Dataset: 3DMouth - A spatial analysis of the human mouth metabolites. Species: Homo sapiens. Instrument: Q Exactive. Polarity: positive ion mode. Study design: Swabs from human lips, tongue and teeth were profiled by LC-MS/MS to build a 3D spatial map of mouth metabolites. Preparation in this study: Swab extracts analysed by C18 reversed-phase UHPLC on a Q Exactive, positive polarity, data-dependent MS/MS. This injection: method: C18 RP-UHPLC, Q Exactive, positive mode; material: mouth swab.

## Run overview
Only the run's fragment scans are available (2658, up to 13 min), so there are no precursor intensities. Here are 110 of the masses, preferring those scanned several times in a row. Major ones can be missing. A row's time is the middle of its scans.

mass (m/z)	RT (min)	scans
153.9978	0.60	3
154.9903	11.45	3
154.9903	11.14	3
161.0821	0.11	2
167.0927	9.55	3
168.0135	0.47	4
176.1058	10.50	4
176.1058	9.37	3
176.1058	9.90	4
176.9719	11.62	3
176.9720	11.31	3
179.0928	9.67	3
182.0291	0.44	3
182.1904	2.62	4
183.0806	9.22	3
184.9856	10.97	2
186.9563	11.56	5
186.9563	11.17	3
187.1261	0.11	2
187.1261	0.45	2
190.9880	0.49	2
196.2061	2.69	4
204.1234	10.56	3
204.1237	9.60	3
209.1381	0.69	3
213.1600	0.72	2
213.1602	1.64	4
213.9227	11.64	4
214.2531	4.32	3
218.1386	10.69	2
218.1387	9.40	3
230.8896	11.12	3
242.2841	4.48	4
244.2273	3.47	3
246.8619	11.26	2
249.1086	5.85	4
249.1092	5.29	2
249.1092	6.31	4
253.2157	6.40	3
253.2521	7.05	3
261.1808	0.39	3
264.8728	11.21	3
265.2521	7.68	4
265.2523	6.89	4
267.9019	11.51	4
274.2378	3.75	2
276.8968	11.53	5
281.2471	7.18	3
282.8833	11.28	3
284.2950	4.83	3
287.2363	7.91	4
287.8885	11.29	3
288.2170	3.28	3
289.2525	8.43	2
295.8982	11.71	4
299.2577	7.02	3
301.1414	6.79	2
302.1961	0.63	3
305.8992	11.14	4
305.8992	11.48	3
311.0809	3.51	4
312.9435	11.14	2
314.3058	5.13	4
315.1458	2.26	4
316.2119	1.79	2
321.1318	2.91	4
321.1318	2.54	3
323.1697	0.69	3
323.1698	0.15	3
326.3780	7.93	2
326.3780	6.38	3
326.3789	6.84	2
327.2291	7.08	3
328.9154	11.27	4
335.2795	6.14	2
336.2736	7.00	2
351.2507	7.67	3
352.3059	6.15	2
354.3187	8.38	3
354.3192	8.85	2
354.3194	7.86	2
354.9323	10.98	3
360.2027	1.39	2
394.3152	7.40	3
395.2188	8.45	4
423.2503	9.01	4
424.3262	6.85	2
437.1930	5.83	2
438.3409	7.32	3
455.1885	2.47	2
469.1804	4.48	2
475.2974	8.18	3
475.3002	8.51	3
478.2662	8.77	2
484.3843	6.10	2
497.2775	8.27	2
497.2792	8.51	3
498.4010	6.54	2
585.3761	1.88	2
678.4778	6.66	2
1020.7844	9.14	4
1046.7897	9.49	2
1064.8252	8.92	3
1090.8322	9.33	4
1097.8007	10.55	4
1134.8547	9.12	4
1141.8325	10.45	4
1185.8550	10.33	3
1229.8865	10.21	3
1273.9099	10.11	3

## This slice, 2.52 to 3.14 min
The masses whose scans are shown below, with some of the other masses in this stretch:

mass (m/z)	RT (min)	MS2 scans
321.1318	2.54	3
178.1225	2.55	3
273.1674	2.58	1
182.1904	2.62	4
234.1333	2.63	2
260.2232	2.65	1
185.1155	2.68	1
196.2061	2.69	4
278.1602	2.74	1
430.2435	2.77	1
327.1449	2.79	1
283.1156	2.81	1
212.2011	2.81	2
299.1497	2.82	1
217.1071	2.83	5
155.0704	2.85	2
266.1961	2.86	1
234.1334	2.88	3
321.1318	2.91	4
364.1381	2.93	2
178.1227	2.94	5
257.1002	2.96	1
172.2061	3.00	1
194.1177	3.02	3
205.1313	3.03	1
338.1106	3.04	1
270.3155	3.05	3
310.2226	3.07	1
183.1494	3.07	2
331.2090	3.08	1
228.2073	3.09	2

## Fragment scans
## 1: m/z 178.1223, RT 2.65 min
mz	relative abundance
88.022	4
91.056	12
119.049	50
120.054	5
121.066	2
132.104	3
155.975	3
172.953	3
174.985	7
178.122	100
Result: Ion formula C11H16NO+; adduct and structure open.
Annotated peaks: 91.056 C7H7+ (loss of C4H9NO); 119.049 C8H7O+ (loss of C3H9N); 178.122 C11H16NO+ precursor

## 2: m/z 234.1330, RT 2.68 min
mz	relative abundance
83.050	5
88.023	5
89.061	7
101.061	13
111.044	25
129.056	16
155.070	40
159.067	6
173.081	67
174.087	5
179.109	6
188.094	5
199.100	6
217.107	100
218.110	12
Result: Ion formula C10H20NO5+; adduct and structure open.
Annotated peaks: 83.050 C5H7O+ (loss of C5H13NO4); 89.061 C4H9O2+ (loss of C6H11NO3); 101.061 C5H9O2+ (loss of C5H11NO3); 111.044 C6H7O2+; 129.056 C6H9O3+ (loss of C4H11NO2); 155.070 C8H11O3+; 173.081 C8H13O4+ (loss of C2H7NO); 188.094 C8H14NO4+ (loss of C2H6O); 217.107 C10H17O5+ (loss of NH3)

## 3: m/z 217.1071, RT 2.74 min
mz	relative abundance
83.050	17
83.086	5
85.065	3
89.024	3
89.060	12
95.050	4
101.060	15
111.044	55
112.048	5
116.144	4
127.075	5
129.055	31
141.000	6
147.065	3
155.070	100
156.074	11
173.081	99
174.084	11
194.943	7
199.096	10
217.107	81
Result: Ion formula C10H17O5+; adduct and structure open.
Annotated peaks: 83.050 C5H7O+ (loss of C5H10O4); 83.086 C6H11+ (loss of C4H6O5); 89.060 C4H9O2+ (loss of C6H8O3); 101.060 C5H9O2+ (loss of C5H8O3); 111.044 C6H7O2+ (loss of C4H10O3); 127.075 C7H11O2+ (loss of C3H6O3); 129.055 C6H9O3+ (loss of C4H8O2); 155.070 C8H11O3+ (loss of C2H6O2); 173.081 C8H13O4+ (loss of C2H4O); 199.096 C10H15O4+ (loss of H2O); 217.107 C10H17O5+ precursor

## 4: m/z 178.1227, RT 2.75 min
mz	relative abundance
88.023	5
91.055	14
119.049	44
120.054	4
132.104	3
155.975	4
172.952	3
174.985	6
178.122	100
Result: Ion formula C11H16NO+; adduct and structure open.
Annotated peaks: 91.055 C7H7+ (loss of C4H9NO); 119.049 C8H7O+ (loss of C3H9N); 178.122 C11H16NO+ precursor

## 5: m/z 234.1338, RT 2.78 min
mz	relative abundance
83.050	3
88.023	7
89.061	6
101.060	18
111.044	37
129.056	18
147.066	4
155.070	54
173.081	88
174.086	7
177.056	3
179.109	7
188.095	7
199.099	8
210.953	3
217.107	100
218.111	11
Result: Ion formula C10H20NO5+; adduct and structure open.
Annotated peaks: 89.061 C4H9O2+ (loss of C6H11NO3); 101.060 C5H9O2+ (loss of C5H11NO3); 111.044 C6H7O2+; 129.056 C6H9O3+ (loss of C4H11NO2); 155.070 C8H11O3+; 173.081 C8H13O4+ (loss of C2H7NO); 217.107 C10H17O5+ (loss of NH3)

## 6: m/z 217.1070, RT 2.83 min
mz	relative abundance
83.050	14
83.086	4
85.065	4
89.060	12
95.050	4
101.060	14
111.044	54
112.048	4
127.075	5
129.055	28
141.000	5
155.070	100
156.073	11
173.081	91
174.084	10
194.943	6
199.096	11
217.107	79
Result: Ion formula C10H17O5+; adduct and structure open.
Annotated peaks: 83.050 C5H7O+ (loss of C5H10O4); 89.060 C4H9O2+ (loss of C6H8O3); 95.050 C6H7O+ (loss of C4H10O4); 101.060 C5H9O2+ (loss of C5H8O3); 111.044 C6H7O2+ (loss of C4H10O3); 127.075 C7H11O2+ (loss of C3H6O3); 129.055 C6H9O3+ (loss of C4H8O2); 155.070 C8H11O3+ (loss of C2H6O2); 173.081 C8H13O4+ (loss of C2H4O); 199.096 C10H15O4+ (loss of H2O); 217.107 C10H17O5+ precursor

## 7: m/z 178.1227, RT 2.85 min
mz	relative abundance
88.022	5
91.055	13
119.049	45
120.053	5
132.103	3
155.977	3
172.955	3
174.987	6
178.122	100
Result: Ion formula C11H16NO+; adduct and structure open.
Annotated peaks: 91.055 C7H7+ (loss of C4H9NO); 119.049 C8H7O+ (loss of C3H9N); 178.122 C11H16NO+ precursor

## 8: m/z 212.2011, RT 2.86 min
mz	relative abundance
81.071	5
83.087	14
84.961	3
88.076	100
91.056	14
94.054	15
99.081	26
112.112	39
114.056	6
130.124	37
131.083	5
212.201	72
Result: Likely formula C13H25NO ([M+H]+, ion C13H26NO+).
Annotated peaks: 81.071 C6H9+ (loss of C7H17NO); 83.087 C6H11+ (loss of C7H15NO); 88.076 C4H10NO+ (loss of C9H16); 91.056 C7H7+; 99.081 C6H11O+ (loss of C7H15N); 112.112 C7H14N+ (loss of C6H12O); 130.124 C7H16NO+ (loss of C6H10); 212.201 C13H26NO+ precursor

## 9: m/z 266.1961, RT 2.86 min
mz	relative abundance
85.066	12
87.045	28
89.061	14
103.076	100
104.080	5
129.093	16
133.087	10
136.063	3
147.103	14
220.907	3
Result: Likely formula C12H24O5 ([M+NH4]+, ion C12H28NO5+).
Ranked candidates for C12H24O5 [M+NH4]+: 3-[2-[2-[2-(2-methoxyethoxy)ethoxy]ethoxy]ethoxy]prop-1-ene, C=CCOCCOCCOCCOCCOC: 0.13; not listed: 0.87
Annotated peaks: 85.066 C5H9O+; 87.045 C4H7O2+; 89.061 C4H9O2+ (loss of C8H19NO3); 103.076 C5H11O2+ (loss of C7H17NO3); 129.093 C7H13O2+; 133.087 C6H13O3+ (loss of C6H15NO2); 147.103 C7H15O3+ (loss of C5H13NO2)

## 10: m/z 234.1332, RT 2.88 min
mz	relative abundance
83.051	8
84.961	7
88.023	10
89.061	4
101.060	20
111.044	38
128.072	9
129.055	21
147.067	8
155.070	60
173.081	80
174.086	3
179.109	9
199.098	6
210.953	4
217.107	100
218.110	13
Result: Ion formula C10H20NO5+; adduct and structure open.
Annotated peaks: 83.051 C5H7O+ (loss of C5H13NO4); 101.060 C5H9O2+ (loss of C5H11NO3); 111.044 C6H7O2+; 129.055 C6H9O3+ (loss of C4H11NO2); 147.067 C6H11O4+ (loss of C4H9NO); 155.070 C8H11O3+; 173.081 C8H13O4+ (loss of C2H7NO); 199.098 C10H15O4+ (loss of H2O + NH3); 217.107 C10H17O5+ (loss of NH3)

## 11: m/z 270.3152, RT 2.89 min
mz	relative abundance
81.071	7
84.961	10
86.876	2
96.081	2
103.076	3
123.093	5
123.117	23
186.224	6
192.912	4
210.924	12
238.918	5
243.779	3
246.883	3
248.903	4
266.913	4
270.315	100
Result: Tentative composition C18H40N+. This scan alone may not settle the call.

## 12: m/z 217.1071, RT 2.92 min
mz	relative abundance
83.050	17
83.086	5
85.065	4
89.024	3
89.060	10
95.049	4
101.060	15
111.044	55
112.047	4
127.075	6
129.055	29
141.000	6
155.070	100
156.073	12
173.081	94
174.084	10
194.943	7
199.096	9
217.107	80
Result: Ion formula C10H17O5+; adduct and structure open.
Annotated peaks: 83.050 C5H7O+ (loss of C5H10O4); 83.086 C6H11+ (loss of C4H6O5); 89.060 C4H9O2+ (loss of C6H8O3); 95.049 C6H7O+ (loss of C4H10O4); 101.060 C5H9O2+ (loss of C5H8O3); 111.044 C6H7O2+ (loss of C4H10O3); 127.075 C7H11O2+ (loss of C3H6O3); 129.055 C6H9O3+ (loss of C4H8O2); 155.070 C8H11O3+ (loss of C2H6O2); 173.081 C8H13O4+ (loss of C2H4O); 199.096 C10H15O4+ (loss of H2O); 217.107 C10H17O5+ precursor

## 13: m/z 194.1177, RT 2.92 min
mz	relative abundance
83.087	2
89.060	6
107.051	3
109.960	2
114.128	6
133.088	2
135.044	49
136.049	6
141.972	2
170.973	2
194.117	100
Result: Ion formula C11H16NO2+; adduct and structure open.
Annotated peaks: 107.051 C7H7O+ (loss of C4H9NO); 135.044 C8H7O2+ (loss of C3H9N); 194.117 C11H16NO2+ precursor

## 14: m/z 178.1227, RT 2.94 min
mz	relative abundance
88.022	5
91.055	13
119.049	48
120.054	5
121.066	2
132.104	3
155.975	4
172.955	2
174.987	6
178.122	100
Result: Ion formula C11H16NO+; adduct and structure open.
Annotated peaks: 91.055 C7H7+ (loss of C4H9NO); 119.049 C8H7O+ (loss of C3H9N); 121.066 C8H9O+ (loss of C3H7N); 178.122 C11H16NO+ precursor

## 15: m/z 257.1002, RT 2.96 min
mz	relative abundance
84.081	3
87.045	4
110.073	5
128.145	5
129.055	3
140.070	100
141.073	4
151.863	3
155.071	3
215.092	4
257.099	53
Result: Tentative composition C10H18NaO6+. Another ion of the same compound would help confirm this. Much of the strong signal is not assigned to this ion.

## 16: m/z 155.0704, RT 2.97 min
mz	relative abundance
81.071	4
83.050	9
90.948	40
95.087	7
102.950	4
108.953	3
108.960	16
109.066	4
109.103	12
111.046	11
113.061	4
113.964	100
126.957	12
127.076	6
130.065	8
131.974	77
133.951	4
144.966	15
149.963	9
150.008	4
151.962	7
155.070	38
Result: Tentative composition C8H11O3+. Possibly formed in the source. Much of the strong signal is not assigned to this ion.

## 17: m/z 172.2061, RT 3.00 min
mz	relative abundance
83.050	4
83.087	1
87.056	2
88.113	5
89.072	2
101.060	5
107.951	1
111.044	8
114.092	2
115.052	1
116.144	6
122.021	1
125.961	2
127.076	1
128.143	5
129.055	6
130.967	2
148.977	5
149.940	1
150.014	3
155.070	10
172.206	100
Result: Tentative composition C11H26N+. The call may need more than this one scan.

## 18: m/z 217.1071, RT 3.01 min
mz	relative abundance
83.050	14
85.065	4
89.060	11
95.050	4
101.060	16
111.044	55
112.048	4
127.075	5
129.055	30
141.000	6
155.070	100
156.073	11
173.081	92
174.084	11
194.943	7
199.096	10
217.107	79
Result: Ion formula C10H17O5+; adduct and structure open.
Annotated peaks: 83.050 C5H7O+ (loss of C5H10O4); 85.065 C5H9O+ (loss of C5H8O4); 89.060 C4H9O2+ (loss of C6H8O3); 95.050 C6H7O+ (loss of C4H10O4); 101.060 C5H9O2+ (loss of C5H8O3); 111.044 C6H7O2+ (loss of C4H10O3); 127.075 C7H11O2+ (loss of C3H6O3); 129.055 C6H9O3+ (loss of C4H8O2); 155.070 C8H11O3+ (loss of C2H6O2); 173.081 C8H13O4+ (loss of C2H4O); 199.096 C10H15O4+ (loss of H2O); 217.107 C10H17O5+ precursor

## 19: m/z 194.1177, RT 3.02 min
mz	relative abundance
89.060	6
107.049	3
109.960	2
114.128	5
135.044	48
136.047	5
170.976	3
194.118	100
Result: Ion formula C11H16NO2+; adduct and structure open.
Annotated peaks: 107.049 C7H7O+ (loss of C4H9NO); 135.044 C8H7O2+ (loss of C3H9N); 194.118 C11H16NO2+ precursor

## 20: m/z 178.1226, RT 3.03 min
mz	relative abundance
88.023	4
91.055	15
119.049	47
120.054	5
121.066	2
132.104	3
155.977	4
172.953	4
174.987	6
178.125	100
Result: Mass differences fit C3H9N to 119.049. Candidate ion formulas, none certain: C11H16NO+, score 0.60. The first would be C11H15NO as [M+H]+. Under C11H16NO+: peaks explained: 121.066 C8H9O+, 119.049 C8H7O+, 91.055 C7H7+.

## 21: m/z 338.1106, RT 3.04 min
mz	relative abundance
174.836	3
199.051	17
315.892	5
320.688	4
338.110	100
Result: Tentative composition C16H17N3NaO4+.
Annotated peaks: 199.051 C11H7N2O2+ (loss of C5H10NNaO2); 338.110 C16H17N3NaO4+ precursor

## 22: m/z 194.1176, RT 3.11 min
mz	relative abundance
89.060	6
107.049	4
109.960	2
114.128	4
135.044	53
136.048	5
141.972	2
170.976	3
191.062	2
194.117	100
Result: Ion formula C11H16NO2+; adduct and structure open.
Annotated peaks: 107.049 C7H7O+ (loss of C4H9NO); 135.044 C8H7O2+ (loss of C3H9N); 194.117 C11H16NO2+ precursor

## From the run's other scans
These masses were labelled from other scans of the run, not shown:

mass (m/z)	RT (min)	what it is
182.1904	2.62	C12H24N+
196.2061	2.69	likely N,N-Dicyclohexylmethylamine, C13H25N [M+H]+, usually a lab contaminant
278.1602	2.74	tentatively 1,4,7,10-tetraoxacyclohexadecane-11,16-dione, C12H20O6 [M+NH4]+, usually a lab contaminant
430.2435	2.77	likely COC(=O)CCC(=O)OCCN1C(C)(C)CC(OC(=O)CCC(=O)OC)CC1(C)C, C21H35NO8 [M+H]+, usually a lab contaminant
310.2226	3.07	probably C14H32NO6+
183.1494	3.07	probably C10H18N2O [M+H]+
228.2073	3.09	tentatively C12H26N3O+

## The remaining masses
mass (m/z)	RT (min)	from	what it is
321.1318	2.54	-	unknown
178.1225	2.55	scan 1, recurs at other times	C11H16NO+ (perhaps background, or a peak's tail)
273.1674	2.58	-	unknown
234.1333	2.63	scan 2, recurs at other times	C10H20NO5+ (perhaps background, or a peak's tail)
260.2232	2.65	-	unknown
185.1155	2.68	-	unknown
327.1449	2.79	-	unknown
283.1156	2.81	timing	probably [M+Na]+ of the molecule that gives 278.1602 (tentatively 1,4,7,10-tetraoxacyclohexadecane-11,16-dione), usually a lab contaminant
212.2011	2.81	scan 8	probably C13H25NO [M+H]+
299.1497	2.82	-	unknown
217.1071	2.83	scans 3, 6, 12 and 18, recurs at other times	C10H17O5+ (perhaps background, or a peak's tail)
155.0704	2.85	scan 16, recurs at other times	tentatively C8H11O3+ (the spectrum may be mixed) (perhaps background, or a peak's tail)
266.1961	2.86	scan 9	probably C12H24O5 [M+NH4]+
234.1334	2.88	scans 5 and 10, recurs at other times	C10H20NO5+ (perhaps background, or a peak's tail)
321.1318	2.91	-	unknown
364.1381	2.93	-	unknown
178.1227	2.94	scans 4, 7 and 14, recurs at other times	C11H16NO+ (perhaps background, or a peak's tail)
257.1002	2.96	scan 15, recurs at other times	tentatively C10H18NaO6+ (the spectrum may be mixed) (perhaps background, or a peak's tail)
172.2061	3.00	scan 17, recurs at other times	tentatively C11H26N+ (perhaps background, or a peak's tail)
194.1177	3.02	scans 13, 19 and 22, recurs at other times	C11H16NO2+ (perhaps background, or a peak's tail)
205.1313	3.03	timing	probably [M+Na]+ of the molecule that gives 183.1494 (C10H18N2O)
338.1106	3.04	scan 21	tentatively C16H17N3NaO4+
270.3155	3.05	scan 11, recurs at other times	tentatively C18H40N+ (perhaps background, or a peak's tail)
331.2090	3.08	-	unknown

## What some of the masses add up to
- At 2.74 min, 2 masses probably come from one molecule, tentatively 1,4,7,10-tetraoxacyclohexadecane-11,16-dione (C12H20O6), usually a lab contaminant: 278.1602 [M+NH4]+ and 283.1156 [M+Na]+.
- At 3.07 min, 2 masses probably come from one molecule, C10H18N2O: 183.1494 [M+H]+ and 205.1313 [M+Na]+.